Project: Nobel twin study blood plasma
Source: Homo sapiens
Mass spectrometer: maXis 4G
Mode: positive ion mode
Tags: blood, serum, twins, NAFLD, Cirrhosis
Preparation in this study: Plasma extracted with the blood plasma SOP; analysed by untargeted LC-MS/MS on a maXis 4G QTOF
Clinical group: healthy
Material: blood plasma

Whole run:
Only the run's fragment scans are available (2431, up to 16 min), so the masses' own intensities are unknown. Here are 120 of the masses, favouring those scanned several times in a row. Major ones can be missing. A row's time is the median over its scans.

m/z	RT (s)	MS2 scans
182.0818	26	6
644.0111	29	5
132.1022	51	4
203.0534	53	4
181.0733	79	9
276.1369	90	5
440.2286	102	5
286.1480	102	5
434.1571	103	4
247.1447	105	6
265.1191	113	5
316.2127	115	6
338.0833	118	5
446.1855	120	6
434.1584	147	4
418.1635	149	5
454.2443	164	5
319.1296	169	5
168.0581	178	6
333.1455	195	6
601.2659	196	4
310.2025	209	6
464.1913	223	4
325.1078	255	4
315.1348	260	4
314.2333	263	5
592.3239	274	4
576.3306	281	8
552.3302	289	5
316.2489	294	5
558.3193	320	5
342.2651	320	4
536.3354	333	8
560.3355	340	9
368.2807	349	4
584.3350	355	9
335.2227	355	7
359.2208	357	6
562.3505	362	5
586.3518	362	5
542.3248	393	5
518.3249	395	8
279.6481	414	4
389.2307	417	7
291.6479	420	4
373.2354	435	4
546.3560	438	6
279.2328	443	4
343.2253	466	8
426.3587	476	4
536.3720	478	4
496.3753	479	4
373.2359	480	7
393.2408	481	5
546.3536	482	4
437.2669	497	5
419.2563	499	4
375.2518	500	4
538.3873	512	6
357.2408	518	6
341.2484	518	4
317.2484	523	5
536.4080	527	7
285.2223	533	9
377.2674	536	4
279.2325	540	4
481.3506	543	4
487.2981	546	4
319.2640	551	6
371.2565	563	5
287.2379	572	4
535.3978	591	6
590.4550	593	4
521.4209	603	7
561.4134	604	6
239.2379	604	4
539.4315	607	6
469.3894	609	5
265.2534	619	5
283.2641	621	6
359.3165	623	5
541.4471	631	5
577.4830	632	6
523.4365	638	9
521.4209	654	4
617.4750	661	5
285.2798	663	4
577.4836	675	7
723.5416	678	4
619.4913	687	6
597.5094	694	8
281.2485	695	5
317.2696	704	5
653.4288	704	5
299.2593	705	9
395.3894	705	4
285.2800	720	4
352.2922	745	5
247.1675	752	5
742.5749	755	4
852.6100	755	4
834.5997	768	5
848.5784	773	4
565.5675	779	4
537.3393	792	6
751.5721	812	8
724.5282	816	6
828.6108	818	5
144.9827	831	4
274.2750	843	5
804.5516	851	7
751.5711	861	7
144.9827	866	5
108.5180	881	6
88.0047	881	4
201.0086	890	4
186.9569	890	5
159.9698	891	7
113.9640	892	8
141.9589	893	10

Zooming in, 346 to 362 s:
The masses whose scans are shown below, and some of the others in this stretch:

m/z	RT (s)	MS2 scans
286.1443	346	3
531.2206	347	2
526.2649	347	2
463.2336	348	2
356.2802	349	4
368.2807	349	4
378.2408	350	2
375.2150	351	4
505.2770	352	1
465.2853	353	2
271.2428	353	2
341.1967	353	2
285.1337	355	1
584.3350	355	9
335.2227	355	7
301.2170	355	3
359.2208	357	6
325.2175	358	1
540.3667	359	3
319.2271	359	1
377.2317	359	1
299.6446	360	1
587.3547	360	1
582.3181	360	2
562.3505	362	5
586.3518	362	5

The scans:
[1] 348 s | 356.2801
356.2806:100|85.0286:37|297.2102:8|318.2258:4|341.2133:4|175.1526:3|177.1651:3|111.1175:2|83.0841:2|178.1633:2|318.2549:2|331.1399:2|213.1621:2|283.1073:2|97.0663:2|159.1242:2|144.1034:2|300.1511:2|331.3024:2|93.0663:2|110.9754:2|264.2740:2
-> Ion formula C20H38NO4+; adduct and structure open. (p = 0.99).
Assigned peaks: m/z 85.0286 C4H5O2+; m/z 111.1175 C8H15+; m/z 177.1651 C13H21+; m/z 356.2806 precursor

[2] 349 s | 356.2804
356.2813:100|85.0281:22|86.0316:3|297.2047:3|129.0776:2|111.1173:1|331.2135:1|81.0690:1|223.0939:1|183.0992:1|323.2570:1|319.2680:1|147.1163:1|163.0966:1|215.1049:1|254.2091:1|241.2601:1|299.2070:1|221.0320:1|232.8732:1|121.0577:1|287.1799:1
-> Ion formula C20H38NO4+; adduct and structure open. (p = 0.96).
Assigned peaks: m/z 85.0281 C4H5O2+; m/z 111.1173 C8H15+; m/z 147.1163 C11H15+; m/z 163.0966 C7H15O4+; m/z 356.2813 precursor

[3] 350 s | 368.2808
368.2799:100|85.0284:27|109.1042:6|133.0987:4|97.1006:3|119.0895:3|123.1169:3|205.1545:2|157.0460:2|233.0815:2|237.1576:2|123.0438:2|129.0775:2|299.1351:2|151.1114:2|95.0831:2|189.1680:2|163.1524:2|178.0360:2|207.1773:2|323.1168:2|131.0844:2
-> Ion formula C21H38NO4+; adduct and structure open. (p = 0.93).
Assigned peaks: m/z 85.0284 C4H5O2+; m/z 97.1006 C7H13+; m/z 123.0438 C7H7O2+; m/z 123.1169 C9H15+; m/z 151.1114 C10H15O+; m/z 368.2799 precursor

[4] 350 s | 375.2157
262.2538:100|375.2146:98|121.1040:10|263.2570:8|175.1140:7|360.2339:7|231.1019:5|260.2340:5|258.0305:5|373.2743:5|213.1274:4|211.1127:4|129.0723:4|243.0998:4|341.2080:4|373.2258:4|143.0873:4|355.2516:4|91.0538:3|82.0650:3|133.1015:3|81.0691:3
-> Ion formula probably C20H32NaO5+. Much of the strong signal is not assigned to this ion.

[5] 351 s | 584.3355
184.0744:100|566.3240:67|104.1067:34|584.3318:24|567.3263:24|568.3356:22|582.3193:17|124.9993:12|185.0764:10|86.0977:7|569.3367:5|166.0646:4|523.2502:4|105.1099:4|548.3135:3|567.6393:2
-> Likely formula C30H50NO8P ([M+H]+, ion C30H51NO8P+). (p = 0.93). Likely class: Glycerophospholipids.
Assigned peaks: m/z 104.1067 C5H14NO+; m/z 124.9993 C2H6O4P+; m/z 166.0646 C12H8N+; m/z 184.0744 C5H15NO4P+; m/z 566.3240 C30H49NO7P+; m/z 584.3318 precursor

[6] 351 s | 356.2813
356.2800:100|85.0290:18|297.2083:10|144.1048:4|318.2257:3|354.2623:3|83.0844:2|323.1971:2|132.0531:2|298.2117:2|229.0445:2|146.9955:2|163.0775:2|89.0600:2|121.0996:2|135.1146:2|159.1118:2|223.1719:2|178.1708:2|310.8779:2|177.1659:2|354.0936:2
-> Ion formula probably C20H38NO4+.

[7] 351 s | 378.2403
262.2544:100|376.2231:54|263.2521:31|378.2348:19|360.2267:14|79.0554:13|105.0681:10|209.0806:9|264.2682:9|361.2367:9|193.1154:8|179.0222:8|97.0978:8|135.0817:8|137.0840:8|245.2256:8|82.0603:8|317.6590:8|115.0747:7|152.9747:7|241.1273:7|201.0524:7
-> Ion formula probably C18H37NO5P+.

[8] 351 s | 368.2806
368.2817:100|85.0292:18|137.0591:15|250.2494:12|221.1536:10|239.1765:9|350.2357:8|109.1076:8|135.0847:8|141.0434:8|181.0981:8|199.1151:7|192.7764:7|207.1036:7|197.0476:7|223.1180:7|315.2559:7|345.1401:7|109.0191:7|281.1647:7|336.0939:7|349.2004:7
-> Ion formula probably C21H38NO4+.

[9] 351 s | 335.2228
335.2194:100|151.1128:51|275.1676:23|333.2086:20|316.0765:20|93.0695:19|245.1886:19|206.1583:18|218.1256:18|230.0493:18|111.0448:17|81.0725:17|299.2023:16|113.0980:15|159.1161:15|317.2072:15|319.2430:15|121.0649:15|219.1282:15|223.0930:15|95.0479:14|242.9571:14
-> Mass differences fit 2 H2O to 299.2023. Small ions: 151.1128 C10H15O+, 111.0448 C6H7O2+, 93.0695 C7H9+.

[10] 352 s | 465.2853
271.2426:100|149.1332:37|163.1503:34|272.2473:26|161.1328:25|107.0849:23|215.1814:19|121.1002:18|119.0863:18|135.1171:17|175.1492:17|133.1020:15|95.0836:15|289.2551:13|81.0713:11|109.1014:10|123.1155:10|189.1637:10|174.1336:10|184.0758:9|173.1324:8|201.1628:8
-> Ion formula C26H41O7+; adduct and structure open. (p = 0.99).
Assigned peaks: m/z 107.0849 C8H11+; m/z 109.1014 C8H13+; m/z 119.0863 C9H11+; m/z 133.1020 C10H13+; m/z 135.1171 C10H15+; m/z 149.1332 C11H17+; m/z 161.1328 C12H17+; m/z 173.1324 C13H17+; m/z 175.1492 C13H19+; m/z 189.1637 C14H21+; m/z 271.2426 C20H31+; m/z 289.2551 C20H33O+

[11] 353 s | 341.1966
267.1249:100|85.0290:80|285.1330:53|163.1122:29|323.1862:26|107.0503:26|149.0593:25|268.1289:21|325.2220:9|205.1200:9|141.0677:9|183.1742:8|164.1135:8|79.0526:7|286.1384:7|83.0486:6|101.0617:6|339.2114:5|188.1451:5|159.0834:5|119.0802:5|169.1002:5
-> Likely formula C18H28O6 ([M+H]+, ion C18H29O6+). (p = 0.94).
Assigned peaks: m/z 83.0486 C5H7O+; m/z 85.0290 C4H5O2+; m/z 107.0503 C7H7O+; m/z 149.0593 C9H9O2+; m/z 163.1122 C11H15O+; m/z 183.1742 C12H23O+; m/z 267.1249 C14H19O5+; m/z 285.1330 C14H21O6+; m/z 323.1862 C18H27O5+
Candidates for C18H28O6 [M+H]+, with the chance of each: 22% CC(C)(C)c1cc(CCC(=O)OCC(CO)(CO)CO)ccc1O (in silico); 78% something else

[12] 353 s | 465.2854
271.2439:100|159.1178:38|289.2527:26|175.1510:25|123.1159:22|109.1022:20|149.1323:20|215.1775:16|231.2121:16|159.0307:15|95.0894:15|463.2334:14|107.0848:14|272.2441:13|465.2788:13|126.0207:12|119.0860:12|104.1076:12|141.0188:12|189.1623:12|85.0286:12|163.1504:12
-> Ion formula probably C26H41O7+. (p = 0.82).
Assigned peaks: m/z 85.0286 C4H5O2+; m/z 107.0848 C8H11+; m/z 109.1022 C8H13+; m/z 119.0860 C9H11+; m/z 141.0188 C6H5O4+; m/z 149.1323 C11H17+; m/z 159.1178 C12H15+; m/z 231.2121 C17H27+; m/z 271.2439 C20H31+; m/z 289.2527 C20H33O+

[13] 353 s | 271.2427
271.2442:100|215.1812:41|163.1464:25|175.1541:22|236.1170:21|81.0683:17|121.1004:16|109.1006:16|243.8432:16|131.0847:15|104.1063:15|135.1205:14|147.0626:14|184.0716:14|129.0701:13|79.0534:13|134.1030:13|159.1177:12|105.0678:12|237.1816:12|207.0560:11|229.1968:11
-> Mass differences fit C3H6 to 229.1968, C4H8 to 215.1812. Small ions: 159.1177 C12H15+, 129.0701 C10H9+, 109.1006 C8H13+.

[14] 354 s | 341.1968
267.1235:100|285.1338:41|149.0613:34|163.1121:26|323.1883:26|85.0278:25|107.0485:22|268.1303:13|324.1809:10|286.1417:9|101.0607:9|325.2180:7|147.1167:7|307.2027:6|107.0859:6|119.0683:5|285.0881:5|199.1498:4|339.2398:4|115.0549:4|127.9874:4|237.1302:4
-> Likely formula C18H28O6 ([M+H]+, ion C18H29O6+). (p = 0.95).
Assigned peaks: m/z 85.0278 C4H5O2+; m/z 101.0607 C5H9O2+; m/z 107.0485 C7H7O+; m/z 107.0859 C8H11+; m/z 147.1167 C11H15+; m/z 163.1121 C11H15O+; m/z 199.1498 C15H19+; m/z 267.1235 C14H19O5+; m/z 268.1303 C14H20O5+•; m/z 285.1338 C14H21O6+
Candidates for C18H28O6 [M+H]+, with the chance of each: 21% CC(C)(C)c1cc(CCC(=O)OCC(CO)(CO)CO)ccc1O (in silico); 79% something else

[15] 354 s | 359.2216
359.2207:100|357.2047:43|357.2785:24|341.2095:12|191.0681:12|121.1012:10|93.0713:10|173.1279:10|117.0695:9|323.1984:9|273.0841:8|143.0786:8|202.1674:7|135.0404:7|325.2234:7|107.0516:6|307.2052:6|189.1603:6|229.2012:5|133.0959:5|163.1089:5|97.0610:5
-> Ion formula probably C20H32NaO4+. A better scan would help confirm this.

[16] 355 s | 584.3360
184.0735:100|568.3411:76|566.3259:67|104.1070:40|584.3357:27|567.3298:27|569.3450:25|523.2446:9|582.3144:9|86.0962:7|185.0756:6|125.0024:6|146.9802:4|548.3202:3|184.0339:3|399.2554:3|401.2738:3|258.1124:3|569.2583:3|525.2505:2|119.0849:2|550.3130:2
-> Likely formula C30H50NO8P ([M+H]+, ion C30H51NO8P+). (p = 0.92).
Assigned peaks: m/z 86.0962 C5H12N+; m/z 104.1070 C5H14NO+; m/z 184.0735 C5H15NO4P+; m/z 566.3259 C30H49NO7P+; m/z 584.3357 precursor

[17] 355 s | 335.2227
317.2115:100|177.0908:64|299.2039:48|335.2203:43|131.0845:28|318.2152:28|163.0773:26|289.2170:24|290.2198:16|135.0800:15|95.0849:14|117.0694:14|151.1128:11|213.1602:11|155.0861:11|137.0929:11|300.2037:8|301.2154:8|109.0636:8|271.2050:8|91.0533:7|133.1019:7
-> Ion formula C20H31O4+; adduct and structure open. (p = 0.99).
Assigned peaks: m/z 95.0849 C7H11+; m/z 117.0694 C9H9+; m/z 133.1019 C10H13+; m/z 135.0800 C9H11O+; m/z 151.1128 C10H15O+; m/z 155.0861 C12H11+; m/z 177.0908 C11H13O2+; m/z 271.2050 C19H27O+; m/z 289.2170 C19H29O2+; m/z 317.2115 C20H29O3+; m/z 335.2203 precursor

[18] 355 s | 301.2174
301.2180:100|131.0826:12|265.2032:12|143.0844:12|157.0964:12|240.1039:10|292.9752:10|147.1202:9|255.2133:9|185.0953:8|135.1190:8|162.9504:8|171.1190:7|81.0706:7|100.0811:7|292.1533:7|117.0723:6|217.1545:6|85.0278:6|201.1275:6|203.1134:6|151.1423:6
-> Ion formula probably C20H29O2+.

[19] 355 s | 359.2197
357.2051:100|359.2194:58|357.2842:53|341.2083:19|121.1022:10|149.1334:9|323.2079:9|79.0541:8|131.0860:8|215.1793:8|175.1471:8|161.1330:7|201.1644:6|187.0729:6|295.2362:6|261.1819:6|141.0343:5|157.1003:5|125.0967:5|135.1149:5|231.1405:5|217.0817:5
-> Likely formula C20H32O4 ([M+Na]+, ion C20H32NaO4+).

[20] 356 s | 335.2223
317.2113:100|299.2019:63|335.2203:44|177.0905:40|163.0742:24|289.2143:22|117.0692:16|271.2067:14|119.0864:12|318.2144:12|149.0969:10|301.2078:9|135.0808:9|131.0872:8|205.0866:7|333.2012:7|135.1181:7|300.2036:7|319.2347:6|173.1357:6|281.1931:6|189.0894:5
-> Ion formula C20H31O4+; adduct and structure open. (p = 1.00).
Assigned peaks: m/z 117.0692 C9H9+; m/z 119.0864 C9H11+; m/z 135.0808 C9H11O+; m/z 135.1181 C10H15+; m/z 149.0969 C10H13O+; m/z 177.0905 C11H13O2+; m/z 205.0866 C12H13O3+; m/z 271.2067 C19H27O+; m/z 299.2019 C20H27O2+; m/z 317.2113 C20H29O3+; m/z 335.2203 precursor

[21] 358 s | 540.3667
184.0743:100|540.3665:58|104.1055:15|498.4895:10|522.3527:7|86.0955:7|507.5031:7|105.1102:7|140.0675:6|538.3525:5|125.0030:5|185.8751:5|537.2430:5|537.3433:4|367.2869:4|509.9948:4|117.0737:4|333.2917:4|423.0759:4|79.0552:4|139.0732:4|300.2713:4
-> Ion formula C26H55NO8P+; adduct and structure open. (p = 0.91).
Assigned peaks: m/z 184.0743 C5H15NO4P+; m/z 540.3665 precursor

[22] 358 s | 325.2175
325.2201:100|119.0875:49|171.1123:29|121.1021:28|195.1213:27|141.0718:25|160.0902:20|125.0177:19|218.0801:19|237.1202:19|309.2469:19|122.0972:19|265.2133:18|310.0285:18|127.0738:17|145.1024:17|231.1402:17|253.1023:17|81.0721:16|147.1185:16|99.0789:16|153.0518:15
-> Small ions: 145.1024 C11H13+, 122.0972 C8H12N+, 121.1021 C9H13+.

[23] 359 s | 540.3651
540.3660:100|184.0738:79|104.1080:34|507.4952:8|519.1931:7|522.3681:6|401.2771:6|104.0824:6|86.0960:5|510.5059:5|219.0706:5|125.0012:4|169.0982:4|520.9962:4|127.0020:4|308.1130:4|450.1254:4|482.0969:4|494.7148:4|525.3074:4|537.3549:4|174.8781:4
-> Ion formula C26H55NO8P+; adduct and structure open. (p = 0.95).
Assigned peaks: m/z 86.0960 C5H12N+; m/z 104.1080 C5H14NO+; m/z 127.0020 C5H3O4+; m/z 184.0738 C5H15NO4P+; m/z 540.3660 precursor

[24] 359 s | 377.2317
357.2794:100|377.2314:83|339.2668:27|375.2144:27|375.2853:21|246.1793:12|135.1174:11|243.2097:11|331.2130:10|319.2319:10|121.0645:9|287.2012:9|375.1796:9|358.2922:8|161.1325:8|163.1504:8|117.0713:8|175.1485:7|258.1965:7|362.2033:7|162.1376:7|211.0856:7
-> Ion formula probably C20H34NaO5+. This ion alone may not settle the call. Much of the strong signal is not assigned to this ion.

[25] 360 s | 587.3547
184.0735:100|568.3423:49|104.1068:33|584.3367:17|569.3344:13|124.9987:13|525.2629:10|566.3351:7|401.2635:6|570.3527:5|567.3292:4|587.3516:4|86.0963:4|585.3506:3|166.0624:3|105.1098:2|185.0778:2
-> A weak lead: PC 22:4, C30H52NO8P, [M+H]+. What was isolated is the M+1 isotope of that ion. (p = 0.66)

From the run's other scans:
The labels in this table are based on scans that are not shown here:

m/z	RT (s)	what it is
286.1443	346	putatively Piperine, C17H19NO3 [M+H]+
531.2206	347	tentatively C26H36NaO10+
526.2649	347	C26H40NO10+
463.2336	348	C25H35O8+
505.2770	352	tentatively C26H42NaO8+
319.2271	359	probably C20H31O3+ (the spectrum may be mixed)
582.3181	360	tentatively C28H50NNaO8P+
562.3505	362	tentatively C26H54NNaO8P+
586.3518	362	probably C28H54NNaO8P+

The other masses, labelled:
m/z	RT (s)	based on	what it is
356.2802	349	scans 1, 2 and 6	C20H38NO4+
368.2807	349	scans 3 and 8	C21H38NO4+
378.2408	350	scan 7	tentatively C18H37NO5P+
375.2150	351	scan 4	tentatively C20H32NaO5+ (the spectrum may be mixed)
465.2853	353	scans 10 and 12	C26H41O7+
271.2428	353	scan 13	unassigned
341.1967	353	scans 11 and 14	probably C18H28O6 [M+H]+
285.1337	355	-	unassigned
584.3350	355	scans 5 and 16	probably C30H50NO8P [M+H]+
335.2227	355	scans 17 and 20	C20H31O4+
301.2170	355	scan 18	tentatively C20H29O2+
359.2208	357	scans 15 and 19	probably C20H32O4 [M+Na]+
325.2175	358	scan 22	unassigned
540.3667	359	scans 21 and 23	C26H55NO8P+
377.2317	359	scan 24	tentatively C20H34NaO5+ (the spectrum may be mixed)
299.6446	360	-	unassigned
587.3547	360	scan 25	perhaps an isotope peak of C30H53NO8P+